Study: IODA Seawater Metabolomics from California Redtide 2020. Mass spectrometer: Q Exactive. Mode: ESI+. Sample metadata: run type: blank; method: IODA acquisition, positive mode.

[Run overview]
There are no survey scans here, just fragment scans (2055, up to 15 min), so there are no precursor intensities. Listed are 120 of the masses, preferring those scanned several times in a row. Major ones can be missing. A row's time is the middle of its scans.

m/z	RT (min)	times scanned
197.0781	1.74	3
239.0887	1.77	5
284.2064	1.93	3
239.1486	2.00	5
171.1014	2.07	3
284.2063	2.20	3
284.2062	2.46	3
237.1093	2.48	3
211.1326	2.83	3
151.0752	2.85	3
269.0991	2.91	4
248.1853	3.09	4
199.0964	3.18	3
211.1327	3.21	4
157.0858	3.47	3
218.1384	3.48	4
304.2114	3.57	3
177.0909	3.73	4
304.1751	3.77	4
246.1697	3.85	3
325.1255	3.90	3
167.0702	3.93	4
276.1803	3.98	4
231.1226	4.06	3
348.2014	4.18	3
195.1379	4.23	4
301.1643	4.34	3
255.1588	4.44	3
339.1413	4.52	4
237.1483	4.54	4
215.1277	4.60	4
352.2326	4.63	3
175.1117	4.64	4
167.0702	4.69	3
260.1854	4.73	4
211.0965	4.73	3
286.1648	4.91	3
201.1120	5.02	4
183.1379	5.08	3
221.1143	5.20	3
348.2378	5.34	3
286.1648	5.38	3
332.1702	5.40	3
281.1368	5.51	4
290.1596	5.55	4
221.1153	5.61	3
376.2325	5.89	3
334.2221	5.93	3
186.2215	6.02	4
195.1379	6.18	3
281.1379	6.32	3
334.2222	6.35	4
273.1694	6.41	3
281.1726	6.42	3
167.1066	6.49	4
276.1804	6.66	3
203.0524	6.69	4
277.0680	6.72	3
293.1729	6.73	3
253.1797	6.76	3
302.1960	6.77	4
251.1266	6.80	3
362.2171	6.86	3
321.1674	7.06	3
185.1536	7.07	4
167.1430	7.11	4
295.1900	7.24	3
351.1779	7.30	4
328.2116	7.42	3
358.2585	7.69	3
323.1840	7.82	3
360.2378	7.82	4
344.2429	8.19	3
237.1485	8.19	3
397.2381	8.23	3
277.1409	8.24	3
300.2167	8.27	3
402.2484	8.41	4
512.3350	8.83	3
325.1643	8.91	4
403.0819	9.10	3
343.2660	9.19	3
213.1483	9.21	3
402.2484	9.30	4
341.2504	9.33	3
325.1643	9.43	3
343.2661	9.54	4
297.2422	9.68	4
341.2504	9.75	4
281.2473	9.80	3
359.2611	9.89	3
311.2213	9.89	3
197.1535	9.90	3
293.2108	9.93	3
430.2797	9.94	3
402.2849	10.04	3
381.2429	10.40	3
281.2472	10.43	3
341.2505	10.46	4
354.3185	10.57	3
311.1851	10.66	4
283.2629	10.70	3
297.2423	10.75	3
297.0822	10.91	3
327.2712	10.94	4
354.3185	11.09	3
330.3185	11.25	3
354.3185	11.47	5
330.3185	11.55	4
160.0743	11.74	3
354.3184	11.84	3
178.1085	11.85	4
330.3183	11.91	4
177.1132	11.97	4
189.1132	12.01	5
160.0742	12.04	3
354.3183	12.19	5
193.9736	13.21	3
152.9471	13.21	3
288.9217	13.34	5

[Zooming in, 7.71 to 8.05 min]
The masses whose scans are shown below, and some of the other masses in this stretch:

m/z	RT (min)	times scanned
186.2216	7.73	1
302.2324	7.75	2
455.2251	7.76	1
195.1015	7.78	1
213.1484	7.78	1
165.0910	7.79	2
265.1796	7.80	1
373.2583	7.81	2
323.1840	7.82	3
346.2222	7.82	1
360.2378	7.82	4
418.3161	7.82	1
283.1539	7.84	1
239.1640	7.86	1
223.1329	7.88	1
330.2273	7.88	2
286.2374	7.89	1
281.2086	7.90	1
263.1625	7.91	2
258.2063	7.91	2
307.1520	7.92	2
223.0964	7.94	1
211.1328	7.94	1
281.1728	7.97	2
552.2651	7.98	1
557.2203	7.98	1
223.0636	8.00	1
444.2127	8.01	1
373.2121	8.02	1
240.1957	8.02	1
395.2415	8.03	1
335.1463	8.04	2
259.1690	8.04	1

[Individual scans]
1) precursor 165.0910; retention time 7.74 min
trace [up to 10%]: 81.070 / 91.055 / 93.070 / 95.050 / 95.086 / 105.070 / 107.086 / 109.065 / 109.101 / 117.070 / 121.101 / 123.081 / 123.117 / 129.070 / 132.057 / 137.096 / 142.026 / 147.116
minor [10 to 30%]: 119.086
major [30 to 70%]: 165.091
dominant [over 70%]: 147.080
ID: Ion formula C10H13O2+; adduct and structure open.
Peak formulas, by exact mass: 91.055: C7H7+ (loss of C3H6O2) | 95.086: C7H11+ (loss of C3H2O2) | 109.101: C8H13+ (loss of C2O2) | 119.086: C9H11+ (loss of CH2O2) | 147.080: C10H11O+ (loss of H2O) | 165.091: C10H13O2+ precursor

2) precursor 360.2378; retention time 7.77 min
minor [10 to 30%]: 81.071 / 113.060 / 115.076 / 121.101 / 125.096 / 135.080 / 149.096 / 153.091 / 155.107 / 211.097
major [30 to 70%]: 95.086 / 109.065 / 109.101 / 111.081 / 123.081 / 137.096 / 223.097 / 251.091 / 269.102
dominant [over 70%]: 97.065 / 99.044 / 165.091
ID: Ion C18H34NO6+, likely [M+NH4]+ of C18H30O6; structure open.
Peak formulas, by exact mass: 81.071: C6H9+ | 95.086: C7H11+ | 97.065: C6H9O+ | 99.044: C5H7O2+ | 109.065: C7H9O+ | 109.101: C8H13+ | 111.081: C7H11O+ | 113.060: C6H9O2+ | 115.076: C6H11O2+ | 125.096: C8H13O+ | 149.096: C10H13O+ | 153.091: C9H13O2+ | 155.107: C9H15O2+ | 165.091: C10H13O2+

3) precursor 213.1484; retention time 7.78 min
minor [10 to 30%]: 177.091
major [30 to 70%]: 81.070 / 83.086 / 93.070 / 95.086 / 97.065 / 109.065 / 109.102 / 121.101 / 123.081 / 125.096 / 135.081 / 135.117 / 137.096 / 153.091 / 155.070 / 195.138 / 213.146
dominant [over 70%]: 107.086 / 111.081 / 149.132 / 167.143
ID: Ion formula C12H21O3+; adduct and structure open.
Peak formulas, by exact mass: 81.070: C6H9+ | 83.086: C6H11+ | 93.070: C7H9+ | 95.086: C7H11+ | 97.065: C6H9O+ | 107.086: C8H11+ | 109.065: C7H9O+ | 109.102: C8H13+ | 111.081: C7H11O+ | 125.096: C8H13O+ (loss of C4H8O2) | 135.117: C10H15+ (loss of C2H6O3) | 149.132: C11H17+ (loss of CH2O2 + H2O) | 153.091: C9H13O2+ (loss of C3H8O) | 155.070: C8H11O3+ (loss of C4H10) | 167.143: C11H19O+ (loss of CH2O2) | 195.138: C12H19O2+ (loss of H2O)

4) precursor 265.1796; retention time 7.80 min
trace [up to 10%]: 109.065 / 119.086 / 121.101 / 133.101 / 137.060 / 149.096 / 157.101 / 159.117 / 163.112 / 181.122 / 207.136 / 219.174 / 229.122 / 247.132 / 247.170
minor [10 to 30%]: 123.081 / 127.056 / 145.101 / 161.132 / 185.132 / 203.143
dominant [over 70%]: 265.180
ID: Ion formula C16H25O3+; adduct and structure open.
Peak formulas, by exact mass: 109.065: C7H9O+ | 119.086: C9H11+ | 137.060: C8H9O2+ | 145.101: C11H13+ | 149.096: C10H13O+ | 159.117: C12H15+ | 161.132: C12H17+ | 163.112: C11H15O+ | 181.122: C11H17O2+ (loss of C5H8O) | 185.132: C14H17+ | 203.143: C14H19O+ (loss of C2H6O2) | 219.174: C15H23O+ (loss of CH2O2) | 247.170: C16H23O2+ (loss of H2O) | 265.180: C16H25O3+ precursor

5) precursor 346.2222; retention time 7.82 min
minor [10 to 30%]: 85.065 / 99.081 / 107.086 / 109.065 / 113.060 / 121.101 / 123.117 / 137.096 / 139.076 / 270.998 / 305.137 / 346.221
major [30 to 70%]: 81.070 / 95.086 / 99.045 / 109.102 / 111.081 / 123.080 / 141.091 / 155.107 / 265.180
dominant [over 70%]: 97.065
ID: Ion C17H32NO6+, likely [M+NH4]+ of C17H28O6; structure open.
Peak formulas, by exact mass: 81.070: C6H9+ | 85.065: C5H9O+ | 95.086: C7H11+ | 97.065: C6H9O+ | 99.045: C5H7O2+ | 99.081: C6H11O+ | 107.086: C8H11+ | 109.065: C7H9O+ | 109.102: C8H13+ | 111.081: C7H11O+ | 113.060: C6H9O2+ | 123.117: C9H15+ | 139.076: C8H11O2+ | 141.091: C8H13O2+ | 155.107: C9H15O2+ | 265.180: C16H25O3+ | 346.221: C17H32NO6+ precursor

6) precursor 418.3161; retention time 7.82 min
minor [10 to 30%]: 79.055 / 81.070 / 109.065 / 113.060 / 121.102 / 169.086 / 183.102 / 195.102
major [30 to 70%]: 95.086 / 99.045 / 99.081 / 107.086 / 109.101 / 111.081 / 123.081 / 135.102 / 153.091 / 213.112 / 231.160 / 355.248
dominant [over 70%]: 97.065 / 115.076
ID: Ion formula probably C22H44NO6+.
Peak formulas, by exact mass: 79.055: C6H7+ | 81.070: C6H9+ | 95.086: C7H11+ | 97.065: C6H9O+ | 99.045: C5H7O2+ | 99.081: C6H11O+ | 107.086: C8H11+ | 109.065: C7H9O+ | 109.101: C8H13+ | 111.081: C7H11O+ | 113.060: C6H9O2+ | 115.076: C6H11O2+ | 135.102: C6H15O3+ | 153.091: C9H13O2+ | 169.086: C9H13O3+ | 183.102: C10H15O3+ | 195.102: C11H15O3+ | 213.112: C11H17O4+ | 231.160: C12H23O4+ | 355.248: C20H35O5+

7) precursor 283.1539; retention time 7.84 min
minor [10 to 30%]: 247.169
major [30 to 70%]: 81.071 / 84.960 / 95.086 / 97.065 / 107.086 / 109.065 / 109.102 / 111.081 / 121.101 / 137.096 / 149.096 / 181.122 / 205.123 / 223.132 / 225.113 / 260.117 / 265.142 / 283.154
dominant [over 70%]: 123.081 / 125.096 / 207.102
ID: Ion C15H23O5+, likely [M+H]+ of C15H22O5; structure open.
Chance of each structure for C15H22O5 [M+H]+: artemisinin, CC1CCC2C(C)C(=O)OC3OC4(C)CCC1C32OO4: 0.08 | CC1COC2OC3(C)CCC4C(C)C(=O)CC1C24OO3: 0.06 | CC1CCC2C(C)C(=O)OC3OC4(C)OC4CC1C32O: 0.05 | CC1CCC2CC(=O)OC3(C)OC4(C)CCC1C23OO4: 0.04 | other: 0.77
Peak formulas, by exact mass: 81.071: C6H9+ | 95.086: C7H11+ | 97.065: C6H9O+ | 107.086: C8H11+ | 109.065: C7H9O+ | 109.102: C8H13+ | 111.081: C7H11O+ | 125.096: C8H13O+ | 149.096: C10H13O+ | 181.122: C11H17O2+ | 205.123: C13H17O2+ (loss of C2H6O3) | 207.102: C12H15O3+ (loss of C3H8O2) | 225.113: C12H17O4+ (loss of C3H6O) | 283.154: C15H23O5+ precursor

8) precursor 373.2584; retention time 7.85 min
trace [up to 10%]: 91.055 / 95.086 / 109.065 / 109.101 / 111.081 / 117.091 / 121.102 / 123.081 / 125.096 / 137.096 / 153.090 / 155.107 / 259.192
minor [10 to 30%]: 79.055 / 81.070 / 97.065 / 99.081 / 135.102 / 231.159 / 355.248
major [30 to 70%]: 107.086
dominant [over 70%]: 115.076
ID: Ion C20H37O6+, likely [M+H]+ of C20H36O6; structure open. Class: Fatty Acyls.
Peak formulas, by exact mass: 79.055: C6H7+ | 81.070: C6H9+ | 97.065: C6H9O+ | 99.081: C6H11O+ | 107.086: C8H11+ | 109.101: C8H13+ | 115.076: C6H11O2+ | 117.091: C6H13O2+ | 125.096: C8H13O+ | 135.102: C6H15O3+ | 231.159: C12H23O4+ | 355.248: C20H35O5+ (loss of H2O)

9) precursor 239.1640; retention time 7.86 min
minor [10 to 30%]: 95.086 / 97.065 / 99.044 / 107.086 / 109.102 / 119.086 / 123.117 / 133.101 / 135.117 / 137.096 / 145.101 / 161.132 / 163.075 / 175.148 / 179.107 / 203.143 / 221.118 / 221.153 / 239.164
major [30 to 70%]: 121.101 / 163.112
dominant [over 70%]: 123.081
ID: Ion formula C14H23O3+; adduct and structure open.
Peak formulas, by exact mass: 95.086: C7H11+ | 97.065: C6H9O+ | 99.044: C5H7O2+ | 107.086: C8H11+ | 109.102: C8H13+ | 119.086: C9H11+ | 123.117: C9H15+ | 135.117: C10H15+ | 145.101: C11H13+ | 161.132: C12H17+ (loss of C2H6O3) | 163.112: C11H15O+ (loss of C3H8O2) | 175.148: C13H19+ (loss of CH2O2 + H2O) | 179.107: C11H15O2+ (loss of C3H8O) | 203.143: C14H19O+ (loss of 2 H2O) | 221.153: C14H21O2+ (loss of H2O) | 239.164: C14H23O3+ precursor

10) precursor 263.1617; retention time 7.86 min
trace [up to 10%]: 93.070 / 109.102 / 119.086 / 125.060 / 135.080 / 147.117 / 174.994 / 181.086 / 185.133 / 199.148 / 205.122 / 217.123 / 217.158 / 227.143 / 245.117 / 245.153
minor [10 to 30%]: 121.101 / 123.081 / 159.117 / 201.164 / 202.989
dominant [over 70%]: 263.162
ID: Ion formula probably C14H24NaO3+. The call may need more than this one scan.
Peak formulas, by exact mass: 93.070: C7H9+ | 109.102: C8H13+ | 119.086: C9H11+ | 125.060: C7H9O2+ | 147.117: C11H15+ | 159.117: C12H15+ | 185.133: C14H17+ | 263.162: C14H24NaO3+ precursor

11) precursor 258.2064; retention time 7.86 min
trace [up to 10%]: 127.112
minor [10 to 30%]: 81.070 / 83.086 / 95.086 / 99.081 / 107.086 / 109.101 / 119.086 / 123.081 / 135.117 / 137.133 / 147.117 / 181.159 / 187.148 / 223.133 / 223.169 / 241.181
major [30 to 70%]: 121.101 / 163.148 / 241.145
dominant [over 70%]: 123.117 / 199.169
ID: Ion C14H28NO3+, likely [M+NH4]+ of C14H24O3; structure open.
Peak formulas, by exact mass: 81.070: C6H9+ | 83.086: C6H11+ | 95.086: C7H11+ | 99.081: C6H11O+ | 107.086: C8H11+ | 109.101: C8H13+ | 119.086: C9H11+ | 123.117: C9H15+ | 127.112: C8H15O+ | 135.117: C10H15+ | 137.133: C10H17+ | 147.117: C11H15+ | 163.148: C12H19+ | 181.159: C12H21O+ (loss of C2H7NO2) | 187.148: C14H19+ | 199.169: C12H23O2+ (loss of C2H5NO) | 241.181: C14H25O3+ (loss of NH3)

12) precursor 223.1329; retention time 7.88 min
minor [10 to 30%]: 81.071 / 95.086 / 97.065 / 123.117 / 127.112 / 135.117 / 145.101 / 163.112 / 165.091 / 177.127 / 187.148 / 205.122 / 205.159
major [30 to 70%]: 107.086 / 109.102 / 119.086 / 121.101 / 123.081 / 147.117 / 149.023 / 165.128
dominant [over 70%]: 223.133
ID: Ion formula C13H19O3+; adduct and structure open.
Peak formulas, by exact mass: 81.071: C6H9+ | 95.086: C7H11+ | 97.065: C6H9O+ | 107.086: C8H11+ | 109.102: C8H13+ | 119.086: C9H11+ | 123.117: C9H15+ | 127.112: C8H15O+ (loss of C5H4O2) | 135.117: C10H15+ (loss of C3H4O3) | 145.101: C11H13+ (loss of C2H6O3) | 147.117: C11H15+ (loss of C2H4O3) | 163.112: C11H15O+ (loss of C2H4O2) | 165.091: C10H13O2+ (loss of C3H6O) | 165.128: C11H17O+ (loss of C2H2O2) | 177.127: C12H17O+ (loss of CH2O2) | 205.122: C13H17O2+ (loss of H2O) | 223.133: C13H19O3+ precursor

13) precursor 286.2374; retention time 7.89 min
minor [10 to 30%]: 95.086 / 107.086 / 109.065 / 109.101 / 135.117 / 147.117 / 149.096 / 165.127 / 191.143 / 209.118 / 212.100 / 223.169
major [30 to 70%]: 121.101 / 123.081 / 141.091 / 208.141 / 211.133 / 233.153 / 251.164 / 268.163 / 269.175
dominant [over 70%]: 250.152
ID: Fragments with one fitting formula: 109.101 C8H13+, 95.086 C7H11+. Formula: undetermined. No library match.

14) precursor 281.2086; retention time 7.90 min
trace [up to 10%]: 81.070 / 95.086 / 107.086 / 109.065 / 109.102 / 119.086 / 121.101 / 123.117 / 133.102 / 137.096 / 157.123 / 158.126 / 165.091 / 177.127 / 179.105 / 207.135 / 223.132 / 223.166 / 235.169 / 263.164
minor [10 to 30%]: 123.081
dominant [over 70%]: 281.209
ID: Neutral losses: C2H6O to 235.169. Fragments with one fitting formula: 157.123 C9H17O2+, 81.070 C6H9+. Formula: undetermined. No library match.

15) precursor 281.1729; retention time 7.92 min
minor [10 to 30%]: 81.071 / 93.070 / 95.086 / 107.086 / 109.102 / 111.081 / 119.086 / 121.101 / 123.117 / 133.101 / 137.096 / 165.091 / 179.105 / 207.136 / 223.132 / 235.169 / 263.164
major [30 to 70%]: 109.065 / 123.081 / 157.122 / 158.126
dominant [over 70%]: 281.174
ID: Ion formula probably C14H26NaO4+. The call may need more than this one scan.
Peak formulas, by exact mass: 81.071: C6H9+ | 93.070: C7H9+ | 95.086: C7H11+ | 107.086: C8H11+ | 109.065: C7H9O+ | 109.102: C8H13+ | 111.081: C7H11O+ | 119.086: C9H11+ | 123.117: C9H15+ | 157.122: C9H17O2+ | 179.105: C9H16NaO2+ | 207.136: C11H20NaO2+ (loss of C3H6O2) | 223.132: C11H20NaO3+ (loss of C3H6O) | 281.174: C14H26NaO4+ precursor

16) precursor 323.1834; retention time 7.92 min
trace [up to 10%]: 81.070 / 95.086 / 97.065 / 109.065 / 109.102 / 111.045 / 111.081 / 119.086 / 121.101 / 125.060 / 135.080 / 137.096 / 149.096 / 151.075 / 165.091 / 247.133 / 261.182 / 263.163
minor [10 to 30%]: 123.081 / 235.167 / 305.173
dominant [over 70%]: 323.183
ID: Neutral losses: H2O to 305.173, C2H4O2 to 263.163. Fragments with one fitting formula: 125.060 C7H9O2+, 119.086 C9H11+, 111.081 C7H11O+, 111.045 C6H7O2+, 109.102 C8H13+, 109.065 C7H9O+, 97.065 C6H9O+, 95.086 C7H11+, 81.070 C6H9+. Formula: undetermined. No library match.

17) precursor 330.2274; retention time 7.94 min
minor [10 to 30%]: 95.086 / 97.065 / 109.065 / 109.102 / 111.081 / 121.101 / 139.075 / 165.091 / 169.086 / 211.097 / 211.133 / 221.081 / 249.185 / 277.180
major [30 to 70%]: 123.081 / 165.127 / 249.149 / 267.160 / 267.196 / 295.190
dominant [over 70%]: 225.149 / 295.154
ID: Ion C17H32NO5+, likely [M+NH4]+ of C17H28O5; structure open.
Peak formulas, by exact mass: 95.086: C7H11+ | 97.065: C6H9O+ | 109.065: C7H9O+ | 109.102: C8H13+ | 111.081: C7H11O+ | 139.075: C8H11O2+ | 165.091: C10H13O2+ | 165.127: C11H17O+ | 169.086: C9H13O3+ | 211.133: C12H19O3+ | 225.149: C13H21O3+ | 249.149: C15H21O3+ | 249.185: C16H25O2+ | 267.160: C15H23O4+ | 267.196: C16H27O3+ (loss of CH5NO2) | 277.180: C17H25O3+ (loss of 2 H2O + NH3) | 295.190: C17H27O4+ (loss of H2O + NH3)

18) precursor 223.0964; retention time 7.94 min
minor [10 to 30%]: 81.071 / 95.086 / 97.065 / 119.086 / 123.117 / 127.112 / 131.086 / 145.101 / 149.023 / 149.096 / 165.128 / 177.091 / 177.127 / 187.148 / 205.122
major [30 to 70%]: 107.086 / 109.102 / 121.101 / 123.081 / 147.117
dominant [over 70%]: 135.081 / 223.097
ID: Ion formula C12H15O4+; adduct and structure open.
Peak formulas, by exact mass: 81.071: C6H9+ | 95.086: C7H11+ | 97.065: C6H9O+ | 107.086: C8H11+ | 109.102: C8H13+ | 119.086: C9H11+ | 123.117: C9H15+ (loss of C3O4) | 131.086: C10H11+ (loss of C2H4O4) | 145.101: C11H13+ (loss of CH2O4) | 149.023: C8H5O3+ (loss of C4H10O) | 149.096: C10H13O+ (loss of C2H2O3) | 177.091: C11H13O2+ (loss of CH2O2) | 223.097: C12H15O4+ precursor

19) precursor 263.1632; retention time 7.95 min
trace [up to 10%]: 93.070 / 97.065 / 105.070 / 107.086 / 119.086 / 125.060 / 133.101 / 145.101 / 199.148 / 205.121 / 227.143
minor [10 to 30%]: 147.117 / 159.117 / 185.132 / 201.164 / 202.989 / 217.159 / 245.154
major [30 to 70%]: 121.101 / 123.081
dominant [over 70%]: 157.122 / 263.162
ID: Elutes with scan 11, and together they fit one molecule, C14H24O3, as [M+NH4]+ there and [M+Na]+ here. Without that clue: Neutral losses: H2O to 245.154, 2 H2O to 227.143, CH2O2 to 217.159. Ranked ion formulas (unconfirmed): C16H23O3+, score 0.90. If C16H23O3+: assigned ions: 245.154 C16H21O2+, 217.159 C15H21O+, 201.164 C15H21+, 199.148 C15H19+, 185.132 C14H17+, 159.117 C12H15+, 157.122 C9H17O2+, 147.117 C11H15+, 145.101 C11H13+, 125.060 C7H9O2+, 119.086 C9H11+, 107.086 C8H11+, 105.070 C8H9+, 97.065 C6H9O+, 93.070 C7H9+. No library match.

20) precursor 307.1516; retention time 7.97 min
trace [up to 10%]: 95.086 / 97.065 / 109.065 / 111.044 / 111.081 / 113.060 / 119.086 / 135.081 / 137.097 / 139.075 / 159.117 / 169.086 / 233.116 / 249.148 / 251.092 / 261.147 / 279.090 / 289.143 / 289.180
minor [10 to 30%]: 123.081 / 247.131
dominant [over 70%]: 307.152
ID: Ion C15H24NaO5+, likely [M+Na]+ of C15H24O5; structure open.
Peak formulas, by exact mass: 95.086: C7H11+ | 97.065: C6H9O+ | 109.065: C7H9O+ | 111.044: C6H7O2+ | 111.081: C7H11O+ | 113.060: C6H9O2+ | 119.086: C9H11+ | 139.075: C8H11O2+ | 159.117: C12H15+ | 169.086: C9H13O3+ | 233.116: C12H18NaO3+ (loss of C3H6O2) | 247.131: C13H20NaO3+ (loss of C2H4O2) | 249.148: C13H22NaO3+ (loss of C2H2O2) | 261.147: C14H22NaO3+ (loss of CH2O2) | 289.143: C15H22NaO4+ (loss of H2O) | 307.152: C15H24NaO5+ precursor

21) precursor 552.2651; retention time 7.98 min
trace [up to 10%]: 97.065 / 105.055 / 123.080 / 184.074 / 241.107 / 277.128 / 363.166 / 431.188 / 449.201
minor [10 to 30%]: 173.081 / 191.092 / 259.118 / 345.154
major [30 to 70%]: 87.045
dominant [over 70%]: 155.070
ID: [M+NH4]+ of C24H38O13, probably CC(O)CC(=O)OC(C)CC(=O)OC(C)CC(=O)OC(C)CC(=O)OC(C)CC(=O)OC(C)CC(=O)O. Class: Carboxylic acids and derivatives.
Chance of each structure for C24H38O13 [M+NH4]+: CC(O)CC(=O)OC(C)CC(=O)OC(C)CC(=O)OC(C)CC(=O)OC(C)CC(=O)OC(C)CC(=O)O: 0.76 | other: 0.24
Peak formulas, by exact mass: 87.045: C4H7O2+ | 105.055: C4H9O3+ | 155.070: C8H11O3+ | 173.081: C8H13O4+ | 191.092: C8H15O5+ | 241.107: C12H17O5+ | 259.118: C12H19O6+ | 277.128: C12H21O7+ | 345.154: C16H25O8+ | 363.166: C16H27O9+

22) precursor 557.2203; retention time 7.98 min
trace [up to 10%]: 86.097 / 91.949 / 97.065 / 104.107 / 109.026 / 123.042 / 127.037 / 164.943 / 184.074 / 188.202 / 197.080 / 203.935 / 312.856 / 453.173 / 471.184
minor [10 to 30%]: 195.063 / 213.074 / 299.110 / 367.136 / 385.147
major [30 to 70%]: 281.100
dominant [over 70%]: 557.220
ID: Comes out with scan 21, and together they fit one molecule, C24H38O13, as [M+NH4]+ there and [M+Na]+ here. [M+Na]+ of C24H38O13, probably CC(O)CC(=O)OC(C)CC(=O)OC(C)CC(=O)OC(C)CC(=O)OC(C)CC(=O)OC(C)CC(=O)O. Class: Carboxylic acids and derivatives.
Chance of each structure for C24H38O13 [M+Na]+: CC(O)CC(=O)OC(C)CC(=O)OC(C)CC(=O)OC(C)CC(=O)OC(C)CC(=O)OC(C)CC(=O)O: 0.79 | other: 0.21
Peak formulas, by exact mass: 195.063: C8H12NaO4+ | 213.074: C8H14NaO5+ | 281.100: C12H18NaO6+ | 299.110: C12H20NaO7+ | 367.136: C16H24NaO8+ | 385.147: C16H26NaO9+ | 453.173: C20H30NaO10+ | 471.184: C20H32NaO11+ (loss of C4H6O2) | 557.220: C24H38NaO13+ precursor

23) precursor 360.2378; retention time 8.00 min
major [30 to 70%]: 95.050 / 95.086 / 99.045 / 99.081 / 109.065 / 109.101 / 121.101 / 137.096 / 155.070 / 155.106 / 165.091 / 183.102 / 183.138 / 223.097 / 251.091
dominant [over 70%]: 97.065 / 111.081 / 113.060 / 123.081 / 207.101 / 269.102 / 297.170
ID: Ion C18H34NO6+, likely [M+NH4]+ of C18H30O6; structure open.
Peak formulas, by exact mass: 95.050: C6H7O+ | 95.086: C7H11+ | 97.065: C6H9O+ | 99.045: C5H7O2+ | 99.081: C6H11O+ | 109.065: C7H9O+ | 109.101: C8H13+ | 111.081: C7H11O+ | 113.060: C6H9O2+ | 155.070: C8H11O3+ | 155.106: C9H15O2+ | 165.091: C10H13O2+ | 183.102: C10H15O3+ | 183.138: C11H19O2+ | 297.170: C16H25O5+

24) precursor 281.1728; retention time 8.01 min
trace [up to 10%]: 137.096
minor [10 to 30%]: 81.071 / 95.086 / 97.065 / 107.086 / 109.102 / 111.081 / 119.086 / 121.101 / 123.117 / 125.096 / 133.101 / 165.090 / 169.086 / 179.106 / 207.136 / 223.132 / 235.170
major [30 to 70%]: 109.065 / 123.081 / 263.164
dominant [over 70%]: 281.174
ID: Ion formula probably C14H26NaO4+. The call may need more than this one scan.
Peak formulas, by exact mass: 81.071: C6H9+ | 95.086: C7H11+ | 97.065: C6H9O+ | 107.086: C8H11+ | 109.065: C7H9O+ | 109.102: C8H13+ | 111.081: C7H11O+ | 119.086: C9H11+ | 123.117: C9H15+ | 125.096: C8H13O+ | 165.090: C8H14NaO2+ | 169.086: C9H13O3+ | 207.136: C11H20NaO2+ (loss of C3H6O2) | 223.132: C11H20NaO3+ (loss of C3H6O) | 281.174: C14H26NaO4+ precursor

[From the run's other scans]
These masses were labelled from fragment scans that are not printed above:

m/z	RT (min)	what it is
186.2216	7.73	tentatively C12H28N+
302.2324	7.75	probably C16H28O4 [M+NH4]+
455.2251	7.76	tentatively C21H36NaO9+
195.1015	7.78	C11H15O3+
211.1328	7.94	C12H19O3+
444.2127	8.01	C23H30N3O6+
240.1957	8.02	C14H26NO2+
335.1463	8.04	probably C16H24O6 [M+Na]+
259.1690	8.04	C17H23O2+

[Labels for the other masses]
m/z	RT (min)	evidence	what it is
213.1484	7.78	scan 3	C12H21O3+
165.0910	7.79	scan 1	C10H13O2+
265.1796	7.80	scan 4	C16H25O3+
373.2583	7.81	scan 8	probably C20H36O6 [M+H]+
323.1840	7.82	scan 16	not assigned
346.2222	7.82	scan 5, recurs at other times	probably C17H28O6 [M+NH4]+ (perhaps background, or a peak's tail)
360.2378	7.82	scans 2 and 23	probably C18H30O6 [M+NH4]+
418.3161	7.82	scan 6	tentatively C22H44NO6+
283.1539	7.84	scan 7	probably C15H22O5 [M+H]+
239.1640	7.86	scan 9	C14H23O3+
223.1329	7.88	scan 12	C13H19O3+
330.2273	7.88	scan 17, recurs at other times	probably C17H28O5 [M+NH4]+ (perhaps background, or a peak's tail)
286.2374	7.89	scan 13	not assigned
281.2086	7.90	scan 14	not assigned
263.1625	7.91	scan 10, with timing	probably [M+Na]+ of the molecule that gives 258.2063 (C14H24O3)
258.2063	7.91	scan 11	probably C14H24O3 [M+NH4]+
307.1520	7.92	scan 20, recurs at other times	probably C15H24O5 [M+Na]+ (perhaps background, or a peak's tail)
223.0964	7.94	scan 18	C12H15O4+
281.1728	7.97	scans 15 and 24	tentatively C14H26NaO4+
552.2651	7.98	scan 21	likely CC(O)CC(=O)OC(C)CC(=O)OC(C)CC(=O)OC(C)CC(=O)OC(C)CC(=O)OC(C)CC(=O)O, C24H38O13 [M+NH4]+, usually a lab contaminant
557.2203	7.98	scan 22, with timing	probably [M+Na]+ of the molecule that gives 552.2651 (C24H38O13), usually a lab contaminant
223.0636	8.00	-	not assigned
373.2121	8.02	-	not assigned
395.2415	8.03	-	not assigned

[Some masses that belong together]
- At 7.91 min, 2 masses probably come from one molecule, C14H24O3: 258.2063 [M+NH4]+ and 263.1625 [M+Na]+.
- At 7.98 min, 2 masses probably come from one molecule, likely CC(O)CC(=O)OC(C)CC(=O)OC(C)CC(=O)OC(C)CC(=O)OC(C)CC(=O)OC(C)CC(=O)O (C24H38O13), usually a lab contaminant: 552.2651 [M+NH4]+ and 557.2203 [M+Na]+.